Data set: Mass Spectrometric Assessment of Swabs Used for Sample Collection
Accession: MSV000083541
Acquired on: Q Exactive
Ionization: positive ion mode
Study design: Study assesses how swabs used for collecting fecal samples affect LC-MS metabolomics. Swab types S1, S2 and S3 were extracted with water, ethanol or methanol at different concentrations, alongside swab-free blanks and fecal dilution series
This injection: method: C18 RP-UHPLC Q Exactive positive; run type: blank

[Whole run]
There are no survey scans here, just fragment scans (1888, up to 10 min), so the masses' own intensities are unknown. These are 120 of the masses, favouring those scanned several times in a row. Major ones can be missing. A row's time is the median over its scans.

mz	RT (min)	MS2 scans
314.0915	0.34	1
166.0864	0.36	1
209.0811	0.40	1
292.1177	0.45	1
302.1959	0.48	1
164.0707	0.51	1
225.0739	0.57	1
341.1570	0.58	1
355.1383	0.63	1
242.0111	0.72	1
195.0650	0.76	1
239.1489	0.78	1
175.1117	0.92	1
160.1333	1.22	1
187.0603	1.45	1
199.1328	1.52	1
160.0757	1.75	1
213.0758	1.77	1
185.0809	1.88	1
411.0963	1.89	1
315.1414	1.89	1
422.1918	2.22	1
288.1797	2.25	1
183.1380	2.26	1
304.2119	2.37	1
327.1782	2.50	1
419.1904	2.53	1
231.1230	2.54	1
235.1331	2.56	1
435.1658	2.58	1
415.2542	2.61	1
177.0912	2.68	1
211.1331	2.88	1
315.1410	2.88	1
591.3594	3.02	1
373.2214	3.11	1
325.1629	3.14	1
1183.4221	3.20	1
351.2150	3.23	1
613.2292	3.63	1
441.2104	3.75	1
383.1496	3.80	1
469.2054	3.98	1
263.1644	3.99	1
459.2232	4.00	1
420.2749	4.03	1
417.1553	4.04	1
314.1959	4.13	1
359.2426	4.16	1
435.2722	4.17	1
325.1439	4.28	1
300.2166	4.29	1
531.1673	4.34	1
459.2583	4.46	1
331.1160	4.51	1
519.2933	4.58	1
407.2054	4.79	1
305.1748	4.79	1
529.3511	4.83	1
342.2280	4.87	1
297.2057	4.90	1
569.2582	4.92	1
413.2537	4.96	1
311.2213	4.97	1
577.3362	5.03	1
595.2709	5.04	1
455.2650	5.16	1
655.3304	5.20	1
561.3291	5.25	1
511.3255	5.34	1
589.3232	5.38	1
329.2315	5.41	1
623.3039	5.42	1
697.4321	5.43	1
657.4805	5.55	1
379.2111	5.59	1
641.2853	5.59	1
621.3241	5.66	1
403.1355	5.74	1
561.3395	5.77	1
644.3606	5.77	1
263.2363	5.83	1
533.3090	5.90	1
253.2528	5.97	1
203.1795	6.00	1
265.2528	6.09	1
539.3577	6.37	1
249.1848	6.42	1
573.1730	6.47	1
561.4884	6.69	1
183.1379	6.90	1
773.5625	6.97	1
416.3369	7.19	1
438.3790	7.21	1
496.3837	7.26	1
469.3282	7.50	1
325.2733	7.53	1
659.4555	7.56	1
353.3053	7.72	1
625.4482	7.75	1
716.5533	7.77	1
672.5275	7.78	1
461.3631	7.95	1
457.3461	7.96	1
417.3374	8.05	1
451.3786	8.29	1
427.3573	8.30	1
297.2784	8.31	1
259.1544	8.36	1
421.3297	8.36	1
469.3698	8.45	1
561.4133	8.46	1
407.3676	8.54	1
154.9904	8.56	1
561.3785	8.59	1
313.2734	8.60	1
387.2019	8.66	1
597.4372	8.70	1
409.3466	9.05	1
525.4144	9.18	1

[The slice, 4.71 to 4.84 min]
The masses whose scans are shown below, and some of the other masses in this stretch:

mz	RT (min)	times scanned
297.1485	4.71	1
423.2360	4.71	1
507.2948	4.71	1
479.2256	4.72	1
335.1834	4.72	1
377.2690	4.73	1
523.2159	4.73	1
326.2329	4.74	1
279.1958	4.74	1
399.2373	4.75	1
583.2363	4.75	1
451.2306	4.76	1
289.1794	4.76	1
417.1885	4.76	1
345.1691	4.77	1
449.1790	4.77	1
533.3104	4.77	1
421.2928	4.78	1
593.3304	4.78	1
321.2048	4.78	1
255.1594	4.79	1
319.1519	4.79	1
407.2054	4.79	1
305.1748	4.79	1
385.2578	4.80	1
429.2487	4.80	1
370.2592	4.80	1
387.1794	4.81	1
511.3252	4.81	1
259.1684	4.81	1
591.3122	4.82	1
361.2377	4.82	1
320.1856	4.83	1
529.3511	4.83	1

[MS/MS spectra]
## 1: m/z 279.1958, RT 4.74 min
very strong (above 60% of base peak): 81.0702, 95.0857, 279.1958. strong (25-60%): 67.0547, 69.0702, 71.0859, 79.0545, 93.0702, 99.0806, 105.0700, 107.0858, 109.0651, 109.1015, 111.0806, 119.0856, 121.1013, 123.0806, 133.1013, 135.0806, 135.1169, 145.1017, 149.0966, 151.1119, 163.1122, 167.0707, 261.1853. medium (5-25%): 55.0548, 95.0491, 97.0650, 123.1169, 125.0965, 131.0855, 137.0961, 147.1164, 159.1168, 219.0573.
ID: Level 3: related to FA 18:3;O, with -CH4 (-16.0313 Da). That gives C17H26O3 ([M+H]+). Treat the relationship as a lead only.
Fragment ions:
- 55.0548 = C4H7+
- 67.0547 = C5H7+
- 69.0702 = C5H9+
- 71.0859 = C5H11+
- 79.0545 = C6H7+
- 81.0702 = C6H9+
- 93.0702 = C7H9+
- 95.0491 = C6H7O+
- 95.0857 = C7H11+
- 97.0650 = C6H9O+
- 99.0806 = C6H11O+
- 105.0700 = C8H9+
- 107.0858 = C8H11+
- 109.0651 = C7H9O+
- 109.1015 = C8H13+
- 119.0856 = C9H11+
- 123.1169 = C9H15+
- 131.0855 = C10H11+
- 135.1169 = C10H15+
- 137.0961 = C9H13O+
- 145.1017 = C11H13+
- 147.1164 = C11H15+
- 149.0966 = C10H13O+
- 151.1119 = C10H15O+
- 159.1168 = C12H15+
- 163.1122 = C11H15O+
- 261.1853 = C17H25O2+ (loss of H2O)
- 279.1958 = C17H27O3+ (precursor)

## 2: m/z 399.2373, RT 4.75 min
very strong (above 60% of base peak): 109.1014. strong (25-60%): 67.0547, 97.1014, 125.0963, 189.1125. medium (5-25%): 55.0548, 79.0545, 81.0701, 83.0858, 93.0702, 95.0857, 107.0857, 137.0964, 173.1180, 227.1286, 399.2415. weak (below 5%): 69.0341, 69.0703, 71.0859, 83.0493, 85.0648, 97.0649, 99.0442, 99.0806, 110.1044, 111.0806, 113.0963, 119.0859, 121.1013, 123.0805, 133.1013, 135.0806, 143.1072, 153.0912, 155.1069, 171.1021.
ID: C21H35O7+; most likely C21H34O7 as [M+H]+. No structure assigned. Confidence 0.72.
Fragment ions:
- 55.0548 = C4H7+
- 67.0547 = C5H7+
- 69.0703 = C5H9+
- 79.0545 = C6H7+
- 81.0701 = C6H9+
- 83.0858 = C6H11+
- 93.0702 = C7H9+
- 95.0857 = C7H11+
- 97.1014 = C7H13+
- 107.0857 = C8H11+
- 109.1014 = C8H13+
- 111.0806 = C7H11O+
- 119.0859 = C9H11+
- 137.0964 = C9H13O+
- 153.0912 = C9H13O2+
- 171.1021 = C9H15O3+
- 173.1180 = C9H17O3+
- 189.1125 = C9H17O4+
- 227.1286 = C12H19O4+
- 399.2415 = C21H35O7+ (precursor)

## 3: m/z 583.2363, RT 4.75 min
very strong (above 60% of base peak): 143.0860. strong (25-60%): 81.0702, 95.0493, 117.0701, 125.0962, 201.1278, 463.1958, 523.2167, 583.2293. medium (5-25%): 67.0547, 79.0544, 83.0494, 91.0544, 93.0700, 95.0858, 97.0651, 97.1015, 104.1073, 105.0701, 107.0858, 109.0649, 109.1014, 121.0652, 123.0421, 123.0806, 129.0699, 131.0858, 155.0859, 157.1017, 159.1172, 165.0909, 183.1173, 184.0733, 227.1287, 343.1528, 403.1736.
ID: Losses from the precursor: C2H4O2 to 523.2167, C6H12O6 to 403.1736. Fragments with one fitting formula: 159.1172 C12H15+, 157.1017 C12H13+, 155.0859 C12H11+, 143.0860 C11H11+, 131.0858 C10H11+, 129.0699 C10H9+, 121.0652 C8H9O+, 117.0701 C9H9+, 109.1014 C8H13+, 109.0649 C7H9O+, 107.0858 C8H11+, 105.0701 C8H9+, 104.1073 C5H14NO+, 97.1015 C7H13+, 97.0651 C6H9O+, 95.0858 C7H11+, 95.0493 C6H7O+, 93.0700 C7H9+, 91.0544 C7H7+, 83.0494 C5H7O+, 81.0702 C6H9+, 79.0544 C6H7+, 67.0547 C5H7+. Commonly read as 104.1073 (choline), though other structures fit. No confident formula. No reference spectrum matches.

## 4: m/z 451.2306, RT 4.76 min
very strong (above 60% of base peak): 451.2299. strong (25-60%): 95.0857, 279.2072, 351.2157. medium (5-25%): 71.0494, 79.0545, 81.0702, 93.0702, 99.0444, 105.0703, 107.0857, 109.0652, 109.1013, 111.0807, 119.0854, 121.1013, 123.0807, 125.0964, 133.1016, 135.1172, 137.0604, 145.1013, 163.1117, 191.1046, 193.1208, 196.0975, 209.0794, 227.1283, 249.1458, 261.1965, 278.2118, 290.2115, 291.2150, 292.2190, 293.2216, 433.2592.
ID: The ion is C22H36NaO8+. Another ion of the same compound would help confirm this. Confidence 0.94.
Fragment ions:
- 71.0494 = C4H7O+
- 79.0545 = C6H7+
- 81.0702 = C6H9+
- 93.0702 = C7H9+
- 95.0857 = C7H11+
- 99.0444 = C5H7O2+
- 105.0703 = C8H9+
- 107.0857 = C8H11+
- 109.0652 = C7H9O+
- 109.1013 = C8H13+
- 111.0807 = C7H11O+
- 119.0854 = C9H11+
- 135.1172 = C10H15+
- 137.0604 = C8H9O2+
- 145.1013 = C11H13+
- 163.1117 = C11H15O+
- 191.1046 = C10H16NaO2+
- 193.1208 = C10H18NaO2+
- 209.0794 = C9H14NaO4+
- 227.1283 = C12H19O4+
- 249.1458 = C13H22NaO3+
- 451.2299 = C22H36NaO8+ (precursor)

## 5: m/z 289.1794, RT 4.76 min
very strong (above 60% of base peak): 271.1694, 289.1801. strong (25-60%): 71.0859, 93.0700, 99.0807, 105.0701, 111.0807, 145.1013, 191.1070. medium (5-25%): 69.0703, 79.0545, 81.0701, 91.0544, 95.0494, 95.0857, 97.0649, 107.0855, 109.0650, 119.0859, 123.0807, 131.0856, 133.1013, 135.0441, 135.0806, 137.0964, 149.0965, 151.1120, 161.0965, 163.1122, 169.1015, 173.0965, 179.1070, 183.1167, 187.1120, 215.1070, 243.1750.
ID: The ion is C18H25O3+. Confidence 0.99.
Fragment ions:
- 69.0703 = C5H9+
- 71.0859 = C5H11+
- 79.0545 = C6H7+
- 81.0701 = C6H9+
- 91.0544 = C7H7+
- 93.0700 = C7H9+
- 95.0494 = C6H7O+
- 95.0857 = C7H11+
- 97.0649 = C6H9O+
- 99.0807 = C6H11O+
- 105.0701 = C8H9+
- 107.0855 = C8H11+
- 109.0650 = C7H9O+
- 111.0807 = C7H11O+
- 119.0859 = C9H11+
- 131.0856 = C10H11+
- 135.0441 = C8H7O2+
- 137.0964 = C9H13O+
- 145.1013 = C11H13+
- 149.0965 = C10H13O+
- 151.1120 = C10H15O+
- 161.0965 = C11H13O+
- 163.1122 = C11H15O+
- 169.1015 = C13H13+
- 173.0965 = C12H13O+
- 179.1070 = C11H15O2+
- 183.1167 = C14H15+
- 187.1120 = C13H15O+
- 191.1070 = C12H15O2+ (loss of C6H10O)
- 215.1070 = C14H15O2+ (loss of C4H10O)
- 243.1750 = C17H23O+ (loss of CH2O2)
- 271.1694 = C18H23O2+ (loss of H2O)
- 289.1801 = C18H25O3+ (precursor)

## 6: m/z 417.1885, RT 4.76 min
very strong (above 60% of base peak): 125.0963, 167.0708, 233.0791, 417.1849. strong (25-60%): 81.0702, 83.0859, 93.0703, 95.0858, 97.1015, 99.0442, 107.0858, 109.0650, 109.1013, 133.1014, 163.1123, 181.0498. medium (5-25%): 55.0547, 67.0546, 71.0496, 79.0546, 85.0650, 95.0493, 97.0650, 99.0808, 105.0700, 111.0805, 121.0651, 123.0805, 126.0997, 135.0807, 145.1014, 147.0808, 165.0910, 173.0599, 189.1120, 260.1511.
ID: C21H30NaO7+; most likely C21H30O7 as [M+Na]+. No structure assigned. A better scan would help confirm this. Confidence 0.83.
Fragment ions:
- 55.0547 = C4H7+
- 67.0546 = C5H7+
- 71.0496 = C4H7O+
- 79.0546 = C6H7+
- 81.0702 = C6H9+
- 83.0859 = C6H11+
- 85.0650 = C5H9O+
- 93.0703 = C7H9+
- 95.0493 = C6H7O+
- 95.0858 = C7H11+
- 97.0650 = C6H9O+
- 97.1015 = C7H13+
- 99.0442 = C5H7O2+
- 99.0808 = C6H11O+
- 105.0700 = C8H9+
- 107.0858 = C8H11+
- 109.0650 = C7H9O+
- 109.1013 = C8H13+
- 111.0805 = C7H11O+
- 121.0651 = C8H9O+
- 145.1014 = C11H13+
- 147.0808 = C10H11O+
- 163.1123 = C11H15O+
- 165.0910 = C10H13O2+
- 167.0708 = C9H11O3+
- 173.0599 = C11H9O2+
- 181.0498 = C9H9O4+
- 189.1120 = C9H17O4+
- 233.0791 = C11H14NaO4+
- 417.1849 = C21H30NaO7+ (precursor)

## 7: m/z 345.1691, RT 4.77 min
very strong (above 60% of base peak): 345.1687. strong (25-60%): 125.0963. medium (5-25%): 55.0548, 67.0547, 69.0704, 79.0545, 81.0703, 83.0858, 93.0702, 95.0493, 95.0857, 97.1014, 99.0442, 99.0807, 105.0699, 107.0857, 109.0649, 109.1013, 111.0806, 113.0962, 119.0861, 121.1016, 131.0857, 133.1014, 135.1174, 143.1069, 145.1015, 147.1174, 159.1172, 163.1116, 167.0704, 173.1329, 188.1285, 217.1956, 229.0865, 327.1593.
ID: The ion is C20H25O5+. A better scan would help confirm this. Confidence 0.96.
Fragment ions:
- 55.0548 = C4H7+
- 67.0547 = C5H7+
- 69.0704 = C5H9+
- 79.0545 = C6H7+
- 81.0703 = C6H9+
- 83.0858 = C6H11+
- 93.0702 = C7H9+
- 95.0493 = C6H7O+
- 95.0857 = C7H11+
- 97.1014 = C7H13+
- 99.0442 = C5H7O2+
- 99.0807 = C6H11O+
- 105.0699 = C8H9+
- 107.0857 = C8H11+
- 109.0649 = C7H9O+
- 109.1013 = C8H13+
- 111.0806 = C7H11O+
- 113.0962 = C7H13O+
- 119.0861 = C9H11+
- 131.0857 = C10H11+
- 135.1174 = C10H15+
- 143.1069 = C8H15O2+
- 145.1015 = C11H13+
- 147.1174 = C11H15+
- 159.1172 = C12H15+
- 163.1116 = C11H15O+
- 167.0704 = C9H11O3+
- 173.1329 = C13H17+
- 229.0865 = C14H13O3+
- 327.1593 = C20H23O4+ (loss of H2O)
- 345.1687 = C20H25O5+ (precursor)

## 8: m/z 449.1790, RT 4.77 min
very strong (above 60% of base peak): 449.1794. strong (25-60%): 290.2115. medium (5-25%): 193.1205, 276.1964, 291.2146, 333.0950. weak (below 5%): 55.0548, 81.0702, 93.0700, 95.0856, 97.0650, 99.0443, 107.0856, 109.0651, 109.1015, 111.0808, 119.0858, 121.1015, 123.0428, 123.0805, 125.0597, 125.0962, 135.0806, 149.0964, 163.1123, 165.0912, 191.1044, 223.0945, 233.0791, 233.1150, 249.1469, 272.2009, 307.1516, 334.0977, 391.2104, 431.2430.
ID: Best ion formula, uncertain: C21H30NaO9+. A better scan would help confirm this.

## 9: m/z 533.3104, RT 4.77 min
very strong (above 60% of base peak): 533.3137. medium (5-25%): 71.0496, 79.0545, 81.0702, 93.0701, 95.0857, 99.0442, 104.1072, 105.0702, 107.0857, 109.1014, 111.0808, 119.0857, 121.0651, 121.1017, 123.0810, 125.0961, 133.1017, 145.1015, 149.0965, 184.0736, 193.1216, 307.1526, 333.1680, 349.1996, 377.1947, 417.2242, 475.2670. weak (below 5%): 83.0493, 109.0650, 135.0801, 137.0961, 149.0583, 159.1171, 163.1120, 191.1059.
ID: Fragments with one fitting formula: 163.1120 C11H15O+, 159.1171 C12H15+, 149.0965 C10H13O+, 145.1015 C11H13+, 121.0651 C8H9O+, 119.0857 C9H11+, 111.0808 C7H11O+, 109.1014 C8H13+, 109.0650 C7H9O+, 107.0857 C8H11+, 105.0702 C8H9+, 104.1072 C5H14NO+, 99.0442 C5H7O2+, 95.0857 C7H11+, 93.0701 C7H9+, 83.0493 C5H7O+, 81.0702 C6H9+, 79.0545 C6H7+, 71.0496 C4H7O+. Commonly read as 104.1072 (choline), though other structures fit. No confident formula. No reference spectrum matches.

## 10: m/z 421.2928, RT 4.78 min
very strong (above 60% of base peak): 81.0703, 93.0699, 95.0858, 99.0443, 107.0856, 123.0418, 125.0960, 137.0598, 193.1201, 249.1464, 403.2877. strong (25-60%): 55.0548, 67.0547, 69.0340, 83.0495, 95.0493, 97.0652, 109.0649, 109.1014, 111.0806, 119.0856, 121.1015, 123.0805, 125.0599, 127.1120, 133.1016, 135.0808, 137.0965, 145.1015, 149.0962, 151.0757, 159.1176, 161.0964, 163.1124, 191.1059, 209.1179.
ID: Fragments with one fitting formula: 163.1124 C11H15O+, 159.1176 C12H15+, 145.1015 C11H13+, 137.0965 C9H13O+, 127.1120 C8H15O+, 125.0599 C7H9O2+, 119.0856 C9H11+, 111.0806 C7H11O+, 109.1014 C8H13+, 107.0856 C8H11+, 99.0443 C5H7O2+, 97.0652 C6H9O+, 95.0858 C7H11+, 95.0493 C6H7O+, 93.0699 C7H9+, 83.0495 C5H7O+, 81.0703 C6H9+, 69.0340 C4H5O+, 67.0547 C5H7+, 55.0548 C4H7+. No confident formula. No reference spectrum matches.

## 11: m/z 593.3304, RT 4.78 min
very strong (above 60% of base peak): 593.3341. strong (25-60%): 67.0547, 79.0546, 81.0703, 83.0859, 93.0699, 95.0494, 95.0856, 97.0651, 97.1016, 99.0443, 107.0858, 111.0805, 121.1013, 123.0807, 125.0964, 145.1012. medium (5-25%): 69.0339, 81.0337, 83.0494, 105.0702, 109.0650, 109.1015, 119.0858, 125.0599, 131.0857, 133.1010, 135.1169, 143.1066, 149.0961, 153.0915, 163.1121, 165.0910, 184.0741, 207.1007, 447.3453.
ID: Best ion formula, uncertain: C33H45N4O6+. A better scan would help confirm this. Confidence 0.53.
Fragment ions:
- 67.0547 = C5H7+
- 69.0339 = C4H5O+
- 79.0546 = C6H7+
- 81.0337 = C5H5O+
- 81.0703 = C6H9+
- 83.0494 = C5H7O+
- 83.0859 = C6H11+
- 93.0699 = C7H9+
- 95.0494 = C6H7O+
- 95.0856 = C7H11+
- 97.0651 = C6H9O+
- 97.1016 = C7H13+
- 99.0443 = C5H7O2+
- 105.0702 = C8H9+
- 107.0858 = C8H11+
- 109.0650 = C7H9O+
- 109.1015 = C8H13+
- 111.0805 = C7H11O+
- 119.0858 = C9H11+
- 125.0599 = C7H9O2+
- 131.0857 = C10H11+
- 135.1169 = C10H15+
- 143.1066 = C8H15O2+
- 145.1012 = C11H13+
- 149.0961 = C10H13O+
- 153.0915 = C9H13O2+
- 163.1121 = C11H15O+
- 165.0910 = C10H13O2+
- 207.1007 = C10H13N3O2+•
- 593.3341 = C33H45N4O6+ (precursor)
Possible structures for C33H44N4O6 [M+H]+ (probability):
- Urobilinogen, CCC1=C(C)C(Cc2[nH]c(Cc3[nH]c(CC4NC(=O)C(C)=C4CC)c(C)c3CCC(=O)O)c(CCC(=O)O)c2C)NC1=O, p=0.27
- CCC1=C(C)C(Cc2[nH]c(Cc3[nH]c(CC4NC(=O)C(CC)=C4C)c(C)c3CCC(=O)O)c(CCC(=O)O)c2C)NC1=O, p=0.04
- not listed, p=0.69

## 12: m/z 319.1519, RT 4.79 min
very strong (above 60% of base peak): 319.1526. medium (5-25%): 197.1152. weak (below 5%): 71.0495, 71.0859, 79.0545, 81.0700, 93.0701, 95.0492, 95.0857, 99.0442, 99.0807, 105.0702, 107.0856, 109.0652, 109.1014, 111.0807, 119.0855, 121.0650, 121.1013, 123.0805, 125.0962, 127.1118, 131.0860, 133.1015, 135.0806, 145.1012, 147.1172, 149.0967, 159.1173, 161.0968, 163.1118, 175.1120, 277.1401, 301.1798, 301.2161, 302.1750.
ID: Best ion formula, uncertain: C16H24NaO5+. Confidence 0.59.
Fragment ions:
- 71.0495 = C4H7O+
- 71.0859 = C5H11+
- 79.0545 = C6H7+
- 81.0700 = C6H9+
- 93.0701 = C7H9+
- 95.0492 = C6H7O+
- 95.0857 = C7H11+
- 99.0442 = C5H7O2+
- 99.0807 = C6H11O+
- 105.0702 = C8H9+
- 107.0856 = C8H11+
- 109.0652 = C7H9O+
- 109.1014 = C8H13+
- 111.0807 = C7H11O+
- 119.0855 = C9H11+
- 121.0650 = C8H9O+
- 127.1118 = C8H15O+
- 131.0860 = C10H11+
- 145.1012 = C11H13+
- 147.1172 = C11H15+
- 149.0967 = C10H13O+
- 159.1173 = C12H15+
- 161.0968 = C11H13O+
- 163.1118 = C11H15O+
- 175.1120 = C12H15O+
- 197.1152 = C9H18NaO3+
- 277.1401 = C14H22NaO4+ (loss of C2H2O)
- 319.1526 = C16H24NaO5+ (precursor)

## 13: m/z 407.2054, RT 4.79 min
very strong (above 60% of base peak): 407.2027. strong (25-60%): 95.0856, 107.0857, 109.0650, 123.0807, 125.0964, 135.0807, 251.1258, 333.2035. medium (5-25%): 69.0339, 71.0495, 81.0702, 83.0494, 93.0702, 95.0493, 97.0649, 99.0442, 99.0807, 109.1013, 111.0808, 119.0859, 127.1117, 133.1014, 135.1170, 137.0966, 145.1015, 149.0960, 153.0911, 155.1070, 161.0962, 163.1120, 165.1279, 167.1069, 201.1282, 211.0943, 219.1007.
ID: Best ion formula, uncertain: C20H32NaO7+. A better scan would help confirm this. Confidence 0.80.
Fragment ions:
- 69.0339 = C4H5O+
- 71.0495 = C4H7O+
- 81.0702 = C6H9+
- 83.0494 = C5H7O+
- 93.0702 = C7H9+
- 95.0493 = C6H7O+
- 95.0856 = C7H11+
- 97.0649 = C6H9O+
- 99.0442 = C5H7O2+
- 99.0807 = C6H11O+
- 107.0857 = C8H11+
- 109.0650 = C7H9O+
- 109.1013 = C8H13+
- 111.0808 = C7H11O+
- 119.0859 = C9H11+
- 127.1117 = C8H15O+
- 135.1170 = C10H15+
- 137.0966 = C9H13O+
- 145.1015 = C11H13+
- 149.0960 = C10H13O+
- 153.0911 = C9H13O2+
- 155.1070 = C9H15O2+
- 161.0962 = C11H13O+
- 163.1120 = C11H15O+
- 165.1279 = C11H17O+
- 167.1069 = C10H15O2+
- 201.1282 = C14H17O+
- 211.0943 = C9H16NaO4+
- 251.1258 = C12H20NaO4+
- 333.2035 = C18H30NaO4+ (loss of C2H2O3)
- 407.2027 = C20H32NaO7+ (precursor)

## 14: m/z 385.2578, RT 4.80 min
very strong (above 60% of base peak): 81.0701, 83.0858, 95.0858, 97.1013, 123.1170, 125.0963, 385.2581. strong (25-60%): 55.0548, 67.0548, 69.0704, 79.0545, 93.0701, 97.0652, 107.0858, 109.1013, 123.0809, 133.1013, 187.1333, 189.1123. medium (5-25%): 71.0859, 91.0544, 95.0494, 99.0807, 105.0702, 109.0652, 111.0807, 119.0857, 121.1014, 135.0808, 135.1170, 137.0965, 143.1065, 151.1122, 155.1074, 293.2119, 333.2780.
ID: Best ion formula, uncertain: C21H37O6+. Confidence 0.81.
Fragment ions:
- 55.0548 = C4H7+
- 67.0548 = C5H7+
- 69.0704 = C5H9+
- 71.0859 = C5H11+
- 79.0545 = C6H7+
- 81.0701 = C6H9+
- 83.0858 = C6H11+
- 91.0544 = C7H7+
- 93.0701 = C7H9+
- 95.0494 = C6H7O+
- 95.0858 = C7H11+
- 97.0652 = C6H9O+
- 97.1013 = C7H13+
- 99.0807 = C6H11O+
- 105.0702 = C8H9+
- 107.0858 = C8H11+
- 109.0652 = C7H9O+
- 109.1013 = C8H13+
- 111.0807 = C7H11O+
- 119.0857 = C9H11+
- 123.1170 = C9H15+
- 135.1170 = C10H15+
- 137.0965 = C9H13O+
- 143.1065 = C8H15O2+
- 151.1122 = C10H15O+
- 155.1074 = C9H15O2+
- 187.1333 = C10H19O3+
- 189.1123 = C9H17O4+
- 293.2119 = C18H29O3+ (loss of C3H8O3)
- 385.2581 = C21H37O6+ (precursor)

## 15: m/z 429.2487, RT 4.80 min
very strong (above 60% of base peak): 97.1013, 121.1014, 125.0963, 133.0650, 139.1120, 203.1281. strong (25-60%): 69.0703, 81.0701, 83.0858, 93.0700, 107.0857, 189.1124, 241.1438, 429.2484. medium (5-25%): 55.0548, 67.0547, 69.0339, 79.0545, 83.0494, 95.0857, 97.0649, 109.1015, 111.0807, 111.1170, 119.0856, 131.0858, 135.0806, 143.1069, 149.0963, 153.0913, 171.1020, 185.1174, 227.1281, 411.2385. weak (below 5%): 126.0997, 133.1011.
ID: The ion is C22H37O8+. Confidence 0.98.
Fragment ions:
- 55.0548 = C4H7+
- 67.0547 = C5H7+
- 69.0339 = C4H5O+
- 69.0703 = C5H9+
- 79.0545 = C6H7+
- 81.0701 = C6H9+
- 83.0494 = C5H7O+
- 83.0858 = C6H11+
- 93.0700 = C7H9+
- 95.0857 = C7H11+
- 97.0649 = C6H9O+
- 97.1013 = C7H13+
- 107.0857 = C8H11+
- 109.1015 = C8H13+
- 111.0807 = C7H11O+
- 111.1170 = C8H15+
- 119.0856 = C9H11+
- 131.0858 = C10H11+
- 133.0650 = C9H9O+
- 139.1120 = C9H15O+
- 143.1069 = C8H15O2+
- 149.0963 = C10H13O+
- 153.0913 = C9H13O2+
- 171.1020 = C9H15O3+
- 185.1174 = C10H17O3+
- 189.1124 = C9H17O4+
- 203.1281 = C10H19O4+
- 227.1281 = C12H19O4+
- 241.1438 = C13H21O4+
- 411.2385 = C22H35O7+ (loss of H2O)
- 429.2484 = C22H37O8+ (precursor)

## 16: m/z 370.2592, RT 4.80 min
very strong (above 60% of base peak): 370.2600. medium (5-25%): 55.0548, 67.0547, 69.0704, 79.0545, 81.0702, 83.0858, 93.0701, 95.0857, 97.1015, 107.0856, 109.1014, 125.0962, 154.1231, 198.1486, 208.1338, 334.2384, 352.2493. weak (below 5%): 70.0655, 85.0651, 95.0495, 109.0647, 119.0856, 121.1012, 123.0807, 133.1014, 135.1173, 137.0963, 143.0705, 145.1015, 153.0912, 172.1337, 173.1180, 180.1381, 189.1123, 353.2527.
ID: The ion is C20H36NO5+. Confidence 0.99.
Fragment ions:
- 55.0548 = C4H7+
- 67.0547 = C5H7+
- 69.0704 = C5H9+
- 70.0655 = C4H8N+
- 79.0545 = C6H7+
- 81.0702 = C6H9+
- 83.0858 = C6H11+
- 85.0651 = C5H9O+
- 93.0701 = C7H9+
- 95.0495 = C6H7O+
- 95.0857 = C7H11+
- 97.1015 = C7H13+
- 107.0856 = C8H11+
- 109.0647 = C7H9O+
- 109.1014 = C8H13+
- 119.0856 = C9H11+
- 135.1173 = C10H15+
- 137.0963 = C9H13O+
- 143.0705 = C7H11O3+
- 145.1015 = C11H13+
- 153.0912 = C9H13O2+
- 154.1231 = C9H16NO+
- 172.1337 = C9H18NO2+
- 173.1180 = C9H17O3+
- 180.1381 = C11H18NO+
- 189.1123 = C9H17O4+
- 198.1486 = C11H20NO2+
- 208.1338 = C12H18NO2+
- 334.2384 = C20H32NO3+ (loss of 2 H2O)
- 352.2493 = C20H34NO4+ (loss of H2O)
- 370.2600 = C20H36NO5+ (precursor)

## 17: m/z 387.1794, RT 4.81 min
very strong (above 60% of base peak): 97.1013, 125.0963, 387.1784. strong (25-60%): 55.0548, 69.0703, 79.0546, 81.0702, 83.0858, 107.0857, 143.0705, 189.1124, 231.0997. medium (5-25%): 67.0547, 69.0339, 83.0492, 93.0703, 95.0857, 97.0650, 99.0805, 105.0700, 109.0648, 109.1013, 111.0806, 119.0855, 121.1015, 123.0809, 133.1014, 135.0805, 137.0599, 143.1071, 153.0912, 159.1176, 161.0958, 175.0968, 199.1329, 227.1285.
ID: Candidate ion formulas, none certain: C22H27O6+, score 0.55. Assuming C22H27O6+: assigned product ions: 227.1285 C12H19O4+, 199.1329 C11H19O3+, 189.1124 C9H17O4+, 175.0968 C8H15O4+, 161.0958 C11H13O+, 159.1176 C12H15+, 153.0912 C9H13O2+, 143.1071 C8H15O2+, 143.0705 C7H11O3+, 137.0599 C8H9O2+, 119.0855 C9H11+, 111.0806 C7H11O+, 109.1013 C8H13+, 109.0648 C7H9O+, 107.0857 C8H11+, 105.0700 C8H9+, 99.0805 C6H11O+, 97.1013 C7H13+, 97.0650 C6H9O+, 95.0857 C7H11+, 93.0703 C7H9+, 83.0858 C6H11+, 83.0492 C5H7O+, 81.0702 C6H9+, 79.0546 C6H7+, 69.0703 C5H9+, 69.0339 C4H5O+, 67.0547 C5H7+, 55.0548 C4H7+. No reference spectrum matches.

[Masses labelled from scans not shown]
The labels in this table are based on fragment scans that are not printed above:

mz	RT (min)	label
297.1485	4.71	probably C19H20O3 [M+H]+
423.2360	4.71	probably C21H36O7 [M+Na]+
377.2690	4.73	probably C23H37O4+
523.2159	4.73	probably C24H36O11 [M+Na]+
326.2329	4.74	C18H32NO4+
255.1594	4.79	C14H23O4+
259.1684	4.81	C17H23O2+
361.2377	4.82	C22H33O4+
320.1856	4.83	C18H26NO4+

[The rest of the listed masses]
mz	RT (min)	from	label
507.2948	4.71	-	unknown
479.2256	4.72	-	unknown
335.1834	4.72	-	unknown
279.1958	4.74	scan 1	probably C17H26O3 [M+H]+
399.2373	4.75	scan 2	probably C21H34O7 [M+H]+
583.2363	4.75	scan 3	unknown
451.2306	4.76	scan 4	probably C22H36NaO8+
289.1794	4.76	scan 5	C18H25O3+
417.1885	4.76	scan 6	probably C21H30O7 [M+Na]+
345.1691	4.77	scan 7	probably C20H25O5+
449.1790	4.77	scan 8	tentatively C21H30NaO9+
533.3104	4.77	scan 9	unknown
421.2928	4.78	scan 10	unknown
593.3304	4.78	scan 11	tentatively C33H45N4O6+
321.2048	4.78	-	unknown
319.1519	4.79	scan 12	tentatively C16H24NaO5+
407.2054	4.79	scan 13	tentatively C20H32NaO7+
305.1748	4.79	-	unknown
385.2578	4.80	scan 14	tentatively C21H37O6+
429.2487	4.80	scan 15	C22H37O8+
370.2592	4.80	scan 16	C20H36NO5+
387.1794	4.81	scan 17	unknown
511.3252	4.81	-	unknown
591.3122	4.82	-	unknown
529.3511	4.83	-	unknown